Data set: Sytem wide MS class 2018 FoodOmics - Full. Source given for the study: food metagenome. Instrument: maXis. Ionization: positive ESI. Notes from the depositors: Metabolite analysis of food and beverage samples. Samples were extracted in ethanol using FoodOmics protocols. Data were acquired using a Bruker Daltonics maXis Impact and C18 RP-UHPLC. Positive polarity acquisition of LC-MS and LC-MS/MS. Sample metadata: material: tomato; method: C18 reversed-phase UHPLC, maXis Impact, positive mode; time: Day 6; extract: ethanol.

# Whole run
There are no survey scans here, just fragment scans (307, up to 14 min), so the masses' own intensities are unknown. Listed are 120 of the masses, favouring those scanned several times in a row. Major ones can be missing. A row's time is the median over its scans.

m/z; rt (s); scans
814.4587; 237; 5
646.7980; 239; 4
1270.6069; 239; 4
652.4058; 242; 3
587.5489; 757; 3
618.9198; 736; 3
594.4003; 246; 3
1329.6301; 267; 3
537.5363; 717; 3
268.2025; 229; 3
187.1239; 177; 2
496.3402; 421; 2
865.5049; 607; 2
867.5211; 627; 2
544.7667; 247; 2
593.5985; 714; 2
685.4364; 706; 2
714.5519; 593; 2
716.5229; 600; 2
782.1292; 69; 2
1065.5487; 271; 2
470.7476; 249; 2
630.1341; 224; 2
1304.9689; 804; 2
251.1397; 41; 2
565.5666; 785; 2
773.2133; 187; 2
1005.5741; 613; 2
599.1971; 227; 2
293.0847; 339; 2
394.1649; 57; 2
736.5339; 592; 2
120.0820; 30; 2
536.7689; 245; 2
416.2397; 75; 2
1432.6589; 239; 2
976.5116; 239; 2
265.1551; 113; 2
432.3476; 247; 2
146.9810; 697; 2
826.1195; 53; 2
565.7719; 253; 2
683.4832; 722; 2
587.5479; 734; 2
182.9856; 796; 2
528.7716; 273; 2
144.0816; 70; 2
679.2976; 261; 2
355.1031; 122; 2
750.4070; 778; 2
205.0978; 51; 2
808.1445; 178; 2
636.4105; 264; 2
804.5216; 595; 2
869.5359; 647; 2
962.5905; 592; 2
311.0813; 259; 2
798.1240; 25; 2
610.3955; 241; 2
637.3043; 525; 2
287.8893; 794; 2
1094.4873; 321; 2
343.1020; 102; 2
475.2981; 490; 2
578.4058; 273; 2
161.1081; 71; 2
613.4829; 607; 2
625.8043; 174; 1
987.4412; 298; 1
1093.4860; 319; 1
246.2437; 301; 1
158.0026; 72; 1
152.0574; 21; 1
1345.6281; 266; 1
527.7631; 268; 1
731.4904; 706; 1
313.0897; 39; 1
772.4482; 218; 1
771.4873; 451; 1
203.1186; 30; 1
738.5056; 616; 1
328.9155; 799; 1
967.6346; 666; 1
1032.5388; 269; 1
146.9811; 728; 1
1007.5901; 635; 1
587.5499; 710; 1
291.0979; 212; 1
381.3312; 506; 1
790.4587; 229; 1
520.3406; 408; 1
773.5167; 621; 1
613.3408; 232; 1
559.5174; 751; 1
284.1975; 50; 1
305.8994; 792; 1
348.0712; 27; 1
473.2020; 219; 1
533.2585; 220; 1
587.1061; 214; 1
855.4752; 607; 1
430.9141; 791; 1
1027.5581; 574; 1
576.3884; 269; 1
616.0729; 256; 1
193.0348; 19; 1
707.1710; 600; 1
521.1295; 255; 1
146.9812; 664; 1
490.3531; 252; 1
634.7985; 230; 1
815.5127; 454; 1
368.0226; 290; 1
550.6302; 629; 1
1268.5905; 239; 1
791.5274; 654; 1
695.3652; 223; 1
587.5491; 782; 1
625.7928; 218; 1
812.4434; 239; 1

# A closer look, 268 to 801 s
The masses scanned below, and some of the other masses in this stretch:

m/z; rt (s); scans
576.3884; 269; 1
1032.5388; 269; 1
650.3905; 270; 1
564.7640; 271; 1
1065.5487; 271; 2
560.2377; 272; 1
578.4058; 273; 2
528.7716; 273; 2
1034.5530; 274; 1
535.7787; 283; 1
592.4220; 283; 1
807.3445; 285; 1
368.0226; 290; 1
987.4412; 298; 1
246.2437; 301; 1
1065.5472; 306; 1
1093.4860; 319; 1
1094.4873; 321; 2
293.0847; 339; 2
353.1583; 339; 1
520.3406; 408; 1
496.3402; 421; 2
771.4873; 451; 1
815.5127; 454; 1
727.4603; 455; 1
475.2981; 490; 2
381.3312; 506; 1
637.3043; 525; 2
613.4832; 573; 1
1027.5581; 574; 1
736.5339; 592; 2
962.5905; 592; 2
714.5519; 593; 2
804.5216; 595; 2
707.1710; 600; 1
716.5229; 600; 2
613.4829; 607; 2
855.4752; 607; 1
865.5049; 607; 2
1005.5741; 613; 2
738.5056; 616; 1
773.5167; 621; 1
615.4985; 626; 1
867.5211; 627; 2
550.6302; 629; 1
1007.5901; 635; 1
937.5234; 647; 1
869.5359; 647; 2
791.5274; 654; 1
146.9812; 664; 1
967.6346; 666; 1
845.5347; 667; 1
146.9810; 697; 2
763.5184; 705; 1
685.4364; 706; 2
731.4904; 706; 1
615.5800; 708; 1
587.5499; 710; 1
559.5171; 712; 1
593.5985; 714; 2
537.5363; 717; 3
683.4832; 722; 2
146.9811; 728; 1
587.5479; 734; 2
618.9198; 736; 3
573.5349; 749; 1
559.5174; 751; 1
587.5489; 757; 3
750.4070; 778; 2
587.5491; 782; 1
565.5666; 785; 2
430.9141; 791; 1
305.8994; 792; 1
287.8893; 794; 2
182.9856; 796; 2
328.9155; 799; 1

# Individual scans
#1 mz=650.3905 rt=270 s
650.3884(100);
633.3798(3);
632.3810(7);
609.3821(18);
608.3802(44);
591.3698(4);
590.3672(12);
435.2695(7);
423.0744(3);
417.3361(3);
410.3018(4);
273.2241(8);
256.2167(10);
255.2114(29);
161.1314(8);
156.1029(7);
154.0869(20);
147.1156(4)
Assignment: Neutral losses: H2O to 632.3810, C2H2O to 608.3802.

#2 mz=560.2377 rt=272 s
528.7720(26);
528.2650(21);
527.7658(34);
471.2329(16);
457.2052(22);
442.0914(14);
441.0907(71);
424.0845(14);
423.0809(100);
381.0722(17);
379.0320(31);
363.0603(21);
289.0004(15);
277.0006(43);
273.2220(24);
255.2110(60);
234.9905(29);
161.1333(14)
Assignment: By mass alone: 161.1333 C12H17+.

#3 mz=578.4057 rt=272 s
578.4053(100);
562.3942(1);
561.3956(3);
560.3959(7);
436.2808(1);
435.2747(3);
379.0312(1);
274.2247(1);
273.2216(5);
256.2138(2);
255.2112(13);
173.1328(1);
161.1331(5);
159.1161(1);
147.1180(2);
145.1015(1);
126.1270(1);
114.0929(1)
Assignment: Likely CC1CCC2(NC1)OC1CC3C4CCC5CC(OC6OC(CO)C(O)C(O)C6O)CCC5(C)C4CCC3(C)C1C2C or a close isomer (C33H55NO7, [M+H]+). Likely class: Steroids and steroid derivatives.
Peaks: m/z 114.0929 C6H12NO+; m/z 145.1015 C11H13+; m/z 147.1180 C11H15+; m/z 161.1331 C12H17+; m/z 173.1328 C13H17+; m/z 255.2112 C19H27+; m/z 273.2216 C19H29O+; m/z 435.2747 C25H39O6+ (loss of C8H17NO); m/z 560.3959 C33H54NO6+ (loss of H2O); m/z 578.4053 C33H56NO7+ precursor

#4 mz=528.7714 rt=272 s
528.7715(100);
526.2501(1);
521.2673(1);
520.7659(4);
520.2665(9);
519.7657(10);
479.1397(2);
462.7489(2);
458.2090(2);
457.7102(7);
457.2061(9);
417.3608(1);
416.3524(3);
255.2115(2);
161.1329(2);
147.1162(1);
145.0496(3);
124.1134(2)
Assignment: By mass alone: 161.1329 C12H17+, 124.1134 C8H14N+.

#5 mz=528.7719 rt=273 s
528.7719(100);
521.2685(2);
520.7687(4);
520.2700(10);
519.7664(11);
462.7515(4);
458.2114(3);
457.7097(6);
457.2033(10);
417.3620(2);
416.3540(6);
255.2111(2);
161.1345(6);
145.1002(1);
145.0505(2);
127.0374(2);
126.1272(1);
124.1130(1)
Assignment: By mass alone: 161.1345 C12H17+, 124.1130 C8H14N+.

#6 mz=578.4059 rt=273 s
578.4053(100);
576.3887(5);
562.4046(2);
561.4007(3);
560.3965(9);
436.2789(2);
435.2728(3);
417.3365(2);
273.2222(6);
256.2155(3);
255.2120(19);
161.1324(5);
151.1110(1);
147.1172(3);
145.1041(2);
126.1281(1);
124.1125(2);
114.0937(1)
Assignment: Candidate ion formulas, none certain: C31H57NNaO7+, score 0.23. Neutral losses: H2O to 560.3965. By mass alone: 147.1172 C11H15+, 126.1281 C8H16N+, 124.1125 C8H14N+.

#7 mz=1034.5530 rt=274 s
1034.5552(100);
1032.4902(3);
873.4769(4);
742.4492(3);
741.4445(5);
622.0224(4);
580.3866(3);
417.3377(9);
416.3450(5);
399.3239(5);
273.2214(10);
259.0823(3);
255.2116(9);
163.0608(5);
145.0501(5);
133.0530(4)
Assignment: The ion is C50H84NO21+.
Peaks: m/z 133.0530 C8H7NO+•; m/z 145.0501 C6H9O4+; m/z 163.0608 C6H11O5+; m/z 255.2116 C19H27+; m/z 259.0823 C11H15O7+; m/z 416.3450 C31H44+•; m/z 417.3377 C27H45O3+; m/z 580.3866 C32H54NO8+; m/z 741.4445 C39H65O13+; m/z 873.4769 C40H73O20+ (loss of C10H11NO); m/z 1034.5552 C50H84NO21+ precursor

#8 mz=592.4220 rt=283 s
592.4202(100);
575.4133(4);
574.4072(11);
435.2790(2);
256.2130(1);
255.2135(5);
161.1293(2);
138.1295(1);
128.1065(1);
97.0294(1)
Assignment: By mass alone: 138.1295 C9H16N+, 97.0294 C5H5O2+.

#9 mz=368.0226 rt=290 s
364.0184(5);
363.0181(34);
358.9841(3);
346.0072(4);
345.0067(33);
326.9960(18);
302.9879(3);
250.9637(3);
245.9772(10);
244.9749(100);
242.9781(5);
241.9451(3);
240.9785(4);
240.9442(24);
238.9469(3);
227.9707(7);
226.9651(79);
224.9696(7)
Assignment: Reads as inorganic or metal-containing ion.

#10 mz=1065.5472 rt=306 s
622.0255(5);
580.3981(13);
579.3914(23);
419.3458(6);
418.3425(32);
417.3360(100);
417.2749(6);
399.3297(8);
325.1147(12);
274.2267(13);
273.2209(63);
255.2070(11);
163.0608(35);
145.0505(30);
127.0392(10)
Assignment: The ion is C51H85O23+. This scan alone may not settle the call.

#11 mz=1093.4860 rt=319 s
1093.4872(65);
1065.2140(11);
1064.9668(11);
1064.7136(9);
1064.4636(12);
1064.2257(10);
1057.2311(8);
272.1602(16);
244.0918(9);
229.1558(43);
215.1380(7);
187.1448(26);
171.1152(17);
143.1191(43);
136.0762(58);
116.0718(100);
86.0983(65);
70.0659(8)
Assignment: By mass alone: 143.1191 C7H15N2O+, 116.0718 C5H10NO2+, 70.0659 C4H8N+.

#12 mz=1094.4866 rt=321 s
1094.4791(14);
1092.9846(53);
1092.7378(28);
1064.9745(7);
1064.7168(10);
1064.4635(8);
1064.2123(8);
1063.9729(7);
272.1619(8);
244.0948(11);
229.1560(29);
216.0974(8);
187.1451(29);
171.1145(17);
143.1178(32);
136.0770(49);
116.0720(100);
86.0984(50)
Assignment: By mass alone: 136.0770 C8H10NO+, 116.0720 C5H10NO2+.

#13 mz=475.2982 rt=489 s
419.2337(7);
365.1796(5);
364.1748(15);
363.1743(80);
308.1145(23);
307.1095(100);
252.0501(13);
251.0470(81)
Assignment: Ion formula probably C28H44O4P+. The call may need more than this one scan.
Ranked candidates for C28H43O4P [M+H]+: bis(2,4-ditert-butylphenyl) hydrogen phosphate, CC(C)(C)c1ccc(OP(=O)(O)Oc2ccc(C(C)(C)C)cc2C(C)(C)C)c(C(C)(C)C)c1: 0.22; bis(3,5-ditert-butyl-4-hydroxyphenyl)phosphinic acid, CC(C)(C)c1cc(P(=O)(O)c2cc(C(C)(C)C)c(O)c(C(C)(C)C)c2)cc(C(C)(C)C)c1O: 0.04; CC(C)(C)c1cc(-c2cc(C(C)(C)C)cc(C(C)(C)C)c2OP(O)O)c(O)c(C(C)(C)C)c1: 0.03; bis(3,5-ditert-butylphenyl) hydrogen phosphate, CC(C)(C)c1cc(OP(=O)(O)Oc2cc(C(C)(C)C)cc(C(C)(C)C)c2)cc(C(C)(C)C)c1: 0.03; none of these: 0.68
Peaks: m/z 251.0470 C12H12O4P+; m/z 363.1743 C20H28O4P+ (loss of C8H16)

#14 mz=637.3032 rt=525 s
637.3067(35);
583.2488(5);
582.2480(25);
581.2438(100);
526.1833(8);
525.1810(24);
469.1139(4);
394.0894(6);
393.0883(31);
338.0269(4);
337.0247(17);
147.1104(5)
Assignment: Ion formula probably C33H51O8P2+.
Ranked candidates for C33H50O8P2 [M+H]+: CC(C)(C)c1ccc(OP2(=O)OCC3(CO2)COP(=O)(Oc2ccc(C(C)(C)C)cc2C(C)(C)C)OC3)c(C(C)(C)C)c1: 0.47; none of these: 0.53
Peaks: m/z 337.0247 C11H15O8P2+; m/z 393.0883 C15H23O8P2+; m/z 525.1810 C25H35O8P2+ (loss of C8H16); m/z 581.2438 C29H43O8P2+ (loss of C4H8); m/z 637.3067 C33H51O8P2+ precursor

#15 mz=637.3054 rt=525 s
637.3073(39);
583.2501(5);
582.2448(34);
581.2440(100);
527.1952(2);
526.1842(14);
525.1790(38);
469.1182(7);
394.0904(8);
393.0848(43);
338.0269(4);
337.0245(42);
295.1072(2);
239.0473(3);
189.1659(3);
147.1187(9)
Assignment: Ion formula probably C33H51O8P2+.
Ranked candidates for C33H50O8P2 [M+H]+: CC(C)(C)c1ccc(OP2(=O)OCC3(CO2)COP(=O)(Oc2ccc(C(C)(C)C)cc2C(C)(C)C)OC3)c(C(C)(C)C)c1: 0.47; none of these: 0.53
Peaks: m/z 147.1187 C11H15+; m/z 469.1182 C21H27O8P2+ (loss of C12H24); m/z 581.2440 C29H43O8P2+ (loss of C4H8); m/z 637.3073 C33H51O8P2+ precursor

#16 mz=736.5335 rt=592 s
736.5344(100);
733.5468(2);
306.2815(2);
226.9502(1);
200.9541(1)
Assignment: Ion formula probably C40H75NNaO9+. This scan alone may not settle the call.
Peaks: m/z 200.9541 C3NNaO8+•; m/z 306.2815 C20H36NO+; m/z 736.5344 C40H75NNaO9+ precursor

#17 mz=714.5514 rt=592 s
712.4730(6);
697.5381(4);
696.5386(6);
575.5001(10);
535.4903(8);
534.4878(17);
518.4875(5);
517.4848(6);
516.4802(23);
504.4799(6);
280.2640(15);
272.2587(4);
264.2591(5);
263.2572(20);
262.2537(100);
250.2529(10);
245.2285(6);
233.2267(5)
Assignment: A weak lead: HexCer 34:2;O3, C40H75NO9, [M+H]+.
Peaks: m/z 233.2267 C17H29+; m/z 245.2285 C18H29+; m/z 262.2537 C18H32N+; m/z 272.2587 C16H34NO2+; m/z 280.2640 C18H34NO+; m/z 504.4799 C33H62NO2+; m/z 516.4802 C34H62NO2+ (loss of C6H14O7)

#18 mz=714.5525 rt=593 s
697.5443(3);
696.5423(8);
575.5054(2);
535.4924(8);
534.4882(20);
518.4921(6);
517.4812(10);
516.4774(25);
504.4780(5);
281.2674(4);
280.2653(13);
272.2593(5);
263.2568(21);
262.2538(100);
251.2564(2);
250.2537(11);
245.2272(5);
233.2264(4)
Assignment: A weak lead: HexCer 34:2;O3, C40H75NO9, [M+H]+.
Peaks: m/z 245.2272 C18H29+; m/z 250.2537 C17H32N+; m/z 262.2538 C18H32N+; m/z 272.2593 C16H34NO2+; m/z 280.2653 C18H34NO+; m/z 504.4780 C33H62NO2+; m/z 696.5423 C40H74NO8+ (loss of H2O)

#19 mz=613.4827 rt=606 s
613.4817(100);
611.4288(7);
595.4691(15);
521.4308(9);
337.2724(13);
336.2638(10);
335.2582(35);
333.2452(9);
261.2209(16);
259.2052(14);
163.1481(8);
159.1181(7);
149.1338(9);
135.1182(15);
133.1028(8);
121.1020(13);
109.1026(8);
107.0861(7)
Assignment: By mass alone: 159.1181 C12H15+, 149.1338 C11H17+, 135.1182 C10H15+, 133.1028 C10H13+, 121.1020 C9H13+, 109.1026 C8H13+, 107.0861 C8H11+.

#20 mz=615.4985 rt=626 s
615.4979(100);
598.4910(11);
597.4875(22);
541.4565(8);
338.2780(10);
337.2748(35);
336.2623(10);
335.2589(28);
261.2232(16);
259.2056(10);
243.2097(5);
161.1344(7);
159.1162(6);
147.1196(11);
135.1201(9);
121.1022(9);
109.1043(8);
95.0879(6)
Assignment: By mass alone: 161.1344 C12H17+, 121.1022 C9H13+.

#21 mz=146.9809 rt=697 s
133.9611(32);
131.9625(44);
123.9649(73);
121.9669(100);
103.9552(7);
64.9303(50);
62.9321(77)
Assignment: Reads as inorganic or metal-containing ion.

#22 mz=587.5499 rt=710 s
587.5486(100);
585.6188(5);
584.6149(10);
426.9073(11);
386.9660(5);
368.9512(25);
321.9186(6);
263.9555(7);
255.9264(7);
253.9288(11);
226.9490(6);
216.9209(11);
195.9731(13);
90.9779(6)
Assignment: Reads as inorganic or metal-containing ion.

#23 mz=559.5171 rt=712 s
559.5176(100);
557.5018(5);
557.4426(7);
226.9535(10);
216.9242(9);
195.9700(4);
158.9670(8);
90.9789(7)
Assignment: The ion is C34H68N2NaO2+. This ion alone may not settle the call.

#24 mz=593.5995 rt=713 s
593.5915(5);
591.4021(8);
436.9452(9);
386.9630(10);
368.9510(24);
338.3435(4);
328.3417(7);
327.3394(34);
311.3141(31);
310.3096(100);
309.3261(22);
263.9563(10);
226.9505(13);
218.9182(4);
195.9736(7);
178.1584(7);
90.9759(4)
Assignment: The ion is C38H77N2O2+. This scan alone may not settle the call.

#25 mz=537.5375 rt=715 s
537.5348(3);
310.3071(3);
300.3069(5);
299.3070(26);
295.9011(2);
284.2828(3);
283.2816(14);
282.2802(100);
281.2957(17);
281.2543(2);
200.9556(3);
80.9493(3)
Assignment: [M+H]+ of C34H68N2O2; a weak lead is N-[2-(hexadecanoylamino)ethyl]hexadecanamide, CCCCCCCCCCCCCCCC(=O)NCCNC(=O)CCCCCCCCCCCCCCC or something close to it.
Peaks: m/z 281.2957 C18H37N2+; m/z 282.2802 C18H36NO+; m/z 299.3070 C18H39N2O+; m/z 537.5348 C34H69N2O2+ precursor

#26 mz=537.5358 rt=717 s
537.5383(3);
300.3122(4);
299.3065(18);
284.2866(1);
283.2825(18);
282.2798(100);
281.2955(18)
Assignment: [M+H]+ of C34H68N2O2; a weak lead is N-[2-(hexadecanoylamino)ethyl]hexadecanamide, CCCCCCCCCCCCCCCC(=O)NCCNC(=O)CCCCCCCCCCCCCCC or something close to it.
Peaks: m/z 281.2955 C18H37N2+; m/z 282.2798 C18H36NO+; m/z 299.3065 C18H39N2O+; m/z 537.5383 C34H69N2O2+ precursor

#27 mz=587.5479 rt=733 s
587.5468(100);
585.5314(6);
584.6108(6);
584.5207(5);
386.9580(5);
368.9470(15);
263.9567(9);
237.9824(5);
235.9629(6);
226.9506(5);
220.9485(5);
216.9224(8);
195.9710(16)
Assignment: Reads as inorganic or metal-containing ion.

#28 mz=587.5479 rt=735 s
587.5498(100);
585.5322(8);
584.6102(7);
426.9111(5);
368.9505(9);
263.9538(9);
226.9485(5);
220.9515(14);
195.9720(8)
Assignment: Reads as inorganic or metal-containing ion.

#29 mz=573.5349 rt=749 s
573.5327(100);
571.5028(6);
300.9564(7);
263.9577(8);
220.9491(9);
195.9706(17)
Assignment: Reads as inorganic or metal-containing ion.

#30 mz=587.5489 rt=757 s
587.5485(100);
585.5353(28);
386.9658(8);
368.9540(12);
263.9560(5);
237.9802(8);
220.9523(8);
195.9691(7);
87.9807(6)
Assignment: Reads as inorganic or metal-containing ion.

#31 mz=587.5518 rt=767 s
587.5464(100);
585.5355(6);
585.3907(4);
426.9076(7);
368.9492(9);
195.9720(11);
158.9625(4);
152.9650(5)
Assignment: Reads as inorganic or metal-containing ion.

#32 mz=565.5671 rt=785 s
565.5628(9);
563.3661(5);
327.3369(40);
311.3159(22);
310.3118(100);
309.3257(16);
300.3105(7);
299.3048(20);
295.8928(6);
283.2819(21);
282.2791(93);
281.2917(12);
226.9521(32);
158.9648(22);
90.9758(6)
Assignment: Ion formula probably C36H73N2O2+. The call may need more than this one scan.

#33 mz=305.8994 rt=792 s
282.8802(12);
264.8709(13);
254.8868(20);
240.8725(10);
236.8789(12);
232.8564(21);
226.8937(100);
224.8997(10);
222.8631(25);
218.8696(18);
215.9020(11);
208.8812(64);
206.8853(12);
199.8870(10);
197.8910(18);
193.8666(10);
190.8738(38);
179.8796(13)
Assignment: Reads as inorganic or metal-containing ion.

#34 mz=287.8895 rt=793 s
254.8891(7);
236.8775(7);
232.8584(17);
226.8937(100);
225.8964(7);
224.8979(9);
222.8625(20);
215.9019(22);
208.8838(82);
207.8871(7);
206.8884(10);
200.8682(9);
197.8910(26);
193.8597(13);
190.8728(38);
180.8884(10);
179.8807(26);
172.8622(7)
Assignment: Reads as inorganic or metal-containing ion.

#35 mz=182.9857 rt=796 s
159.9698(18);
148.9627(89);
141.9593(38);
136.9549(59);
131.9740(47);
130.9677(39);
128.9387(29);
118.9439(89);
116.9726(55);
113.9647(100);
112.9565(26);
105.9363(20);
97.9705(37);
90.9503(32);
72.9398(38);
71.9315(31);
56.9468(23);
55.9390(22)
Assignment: Reads as inorganic or metal-containing ion.

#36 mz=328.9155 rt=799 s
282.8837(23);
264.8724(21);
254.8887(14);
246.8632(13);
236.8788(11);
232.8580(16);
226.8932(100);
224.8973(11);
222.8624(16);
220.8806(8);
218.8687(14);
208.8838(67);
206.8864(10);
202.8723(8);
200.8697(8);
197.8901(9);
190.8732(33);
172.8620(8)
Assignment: Reads as inorganic or metal-containing ion.

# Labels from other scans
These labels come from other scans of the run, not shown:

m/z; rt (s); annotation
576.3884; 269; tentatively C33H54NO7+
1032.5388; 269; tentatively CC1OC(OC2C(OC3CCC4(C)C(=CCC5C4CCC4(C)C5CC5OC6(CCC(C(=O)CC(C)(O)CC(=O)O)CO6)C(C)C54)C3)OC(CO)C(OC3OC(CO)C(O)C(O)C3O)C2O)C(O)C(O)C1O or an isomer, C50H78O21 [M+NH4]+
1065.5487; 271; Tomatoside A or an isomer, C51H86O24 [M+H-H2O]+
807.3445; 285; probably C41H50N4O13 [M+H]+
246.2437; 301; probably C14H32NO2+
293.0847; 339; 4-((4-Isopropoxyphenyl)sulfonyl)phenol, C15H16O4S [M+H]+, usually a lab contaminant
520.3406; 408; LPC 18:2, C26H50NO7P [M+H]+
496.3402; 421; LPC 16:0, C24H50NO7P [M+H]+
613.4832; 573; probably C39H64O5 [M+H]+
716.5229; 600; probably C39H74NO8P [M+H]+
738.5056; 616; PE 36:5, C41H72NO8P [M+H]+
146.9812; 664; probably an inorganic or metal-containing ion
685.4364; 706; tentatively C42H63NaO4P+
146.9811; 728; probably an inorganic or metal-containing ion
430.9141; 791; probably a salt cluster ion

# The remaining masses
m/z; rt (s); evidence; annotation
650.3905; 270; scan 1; unlabelled
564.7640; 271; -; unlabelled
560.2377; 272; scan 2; unlabelled
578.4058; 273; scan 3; likely CC1CCC2(NC1)OC1CC3C4CCC5CC(OC6OC(CO)C(O)C(O)C6O)CCC5(C)C4CCC3(C)C1C2C or an isomer, C33H55NO7 [M+H]+
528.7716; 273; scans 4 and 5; unlabelled
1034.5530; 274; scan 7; C50H84NO21+
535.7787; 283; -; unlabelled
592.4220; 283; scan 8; unlabelled
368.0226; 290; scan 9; probably an inorganic or metal-containing ion
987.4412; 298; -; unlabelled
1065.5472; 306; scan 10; probably C51H85O23+
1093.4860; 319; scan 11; unlabelled
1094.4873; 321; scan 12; unlabelled
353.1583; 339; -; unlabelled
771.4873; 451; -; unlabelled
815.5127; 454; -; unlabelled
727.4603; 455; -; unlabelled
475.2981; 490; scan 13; tentatively C28H44O4P+
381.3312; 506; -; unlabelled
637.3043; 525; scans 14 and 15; tentatively C33H51O8P2+
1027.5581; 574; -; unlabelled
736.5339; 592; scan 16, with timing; probably [M+Na]+ of the molecule that gives 714.5519 (tentatively HexCer 34:2;O3)
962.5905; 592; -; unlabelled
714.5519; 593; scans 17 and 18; tentatively HexCer 34:2;O3, C40H75NO9 [M+H]+
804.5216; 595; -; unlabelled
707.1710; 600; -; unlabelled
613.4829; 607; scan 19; unlabelled
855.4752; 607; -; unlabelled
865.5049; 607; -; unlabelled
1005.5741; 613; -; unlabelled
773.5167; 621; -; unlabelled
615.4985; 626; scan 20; unlabelled
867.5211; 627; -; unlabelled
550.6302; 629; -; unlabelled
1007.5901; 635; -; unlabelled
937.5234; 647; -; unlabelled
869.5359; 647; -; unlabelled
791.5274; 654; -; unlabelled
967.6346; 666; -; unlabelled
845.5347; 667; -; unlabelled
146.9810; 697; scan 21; probably an inorganic or metal-containing ion
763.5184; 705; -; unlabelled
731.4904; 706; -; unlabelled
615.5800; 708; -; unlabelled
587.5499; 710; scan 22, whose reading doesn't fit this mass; unlabelled
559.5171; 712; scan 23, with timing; probably [M+Na]+ of the molecule that gives 537.5363 (tentatively N-[2-(hexadecanoylamino)ethyl]hexadecanamide or an isomer), usually a lab contaminant
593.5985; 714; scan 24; probably C38H77N2O2+
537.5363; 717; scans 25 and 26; tentatively N-[2-(hexadecanoylamino)ethyl]hexadecanamide or an isomer, C34H68N2O2 [M+H]+, usually a lab contaminant
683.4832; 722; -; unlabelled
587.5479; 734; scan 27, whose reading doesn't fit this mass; unlabelled
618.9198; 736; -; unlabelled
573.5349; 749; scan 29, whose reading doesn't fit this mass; unlabelled
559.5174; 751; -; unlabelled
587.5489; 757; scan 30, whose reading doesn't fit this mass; unlabelled
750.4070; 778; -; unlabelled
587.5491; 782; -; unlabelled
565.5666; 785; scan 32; tentatively C36H73N2O2+
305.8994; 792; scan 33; probably an inorganic or metal-containing ion
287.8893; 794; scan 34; probably an inorganic or metal-containing ion
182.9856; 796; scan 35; probably an inorganic or metal-containing ion
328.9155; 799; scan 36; probably an inorganic or metal-containing ion

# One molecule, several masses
- At 593 s, 2 masses probably come from one molecule, tentatively HexCer 34:2;O3 (C40H75NO9): 714.5519 [M+H]+ and 736.5339 [M+Na]+.
- At 717 s, 2 masses probably come from one molecule, tentatively N-[2-(hexadecanoylamino)ethyl]hexadecanamide or an isomer (C34H68N2O2), usually a lab contaminant: 537.5363 [M+H]+ and 559.5171 [M+Na]+.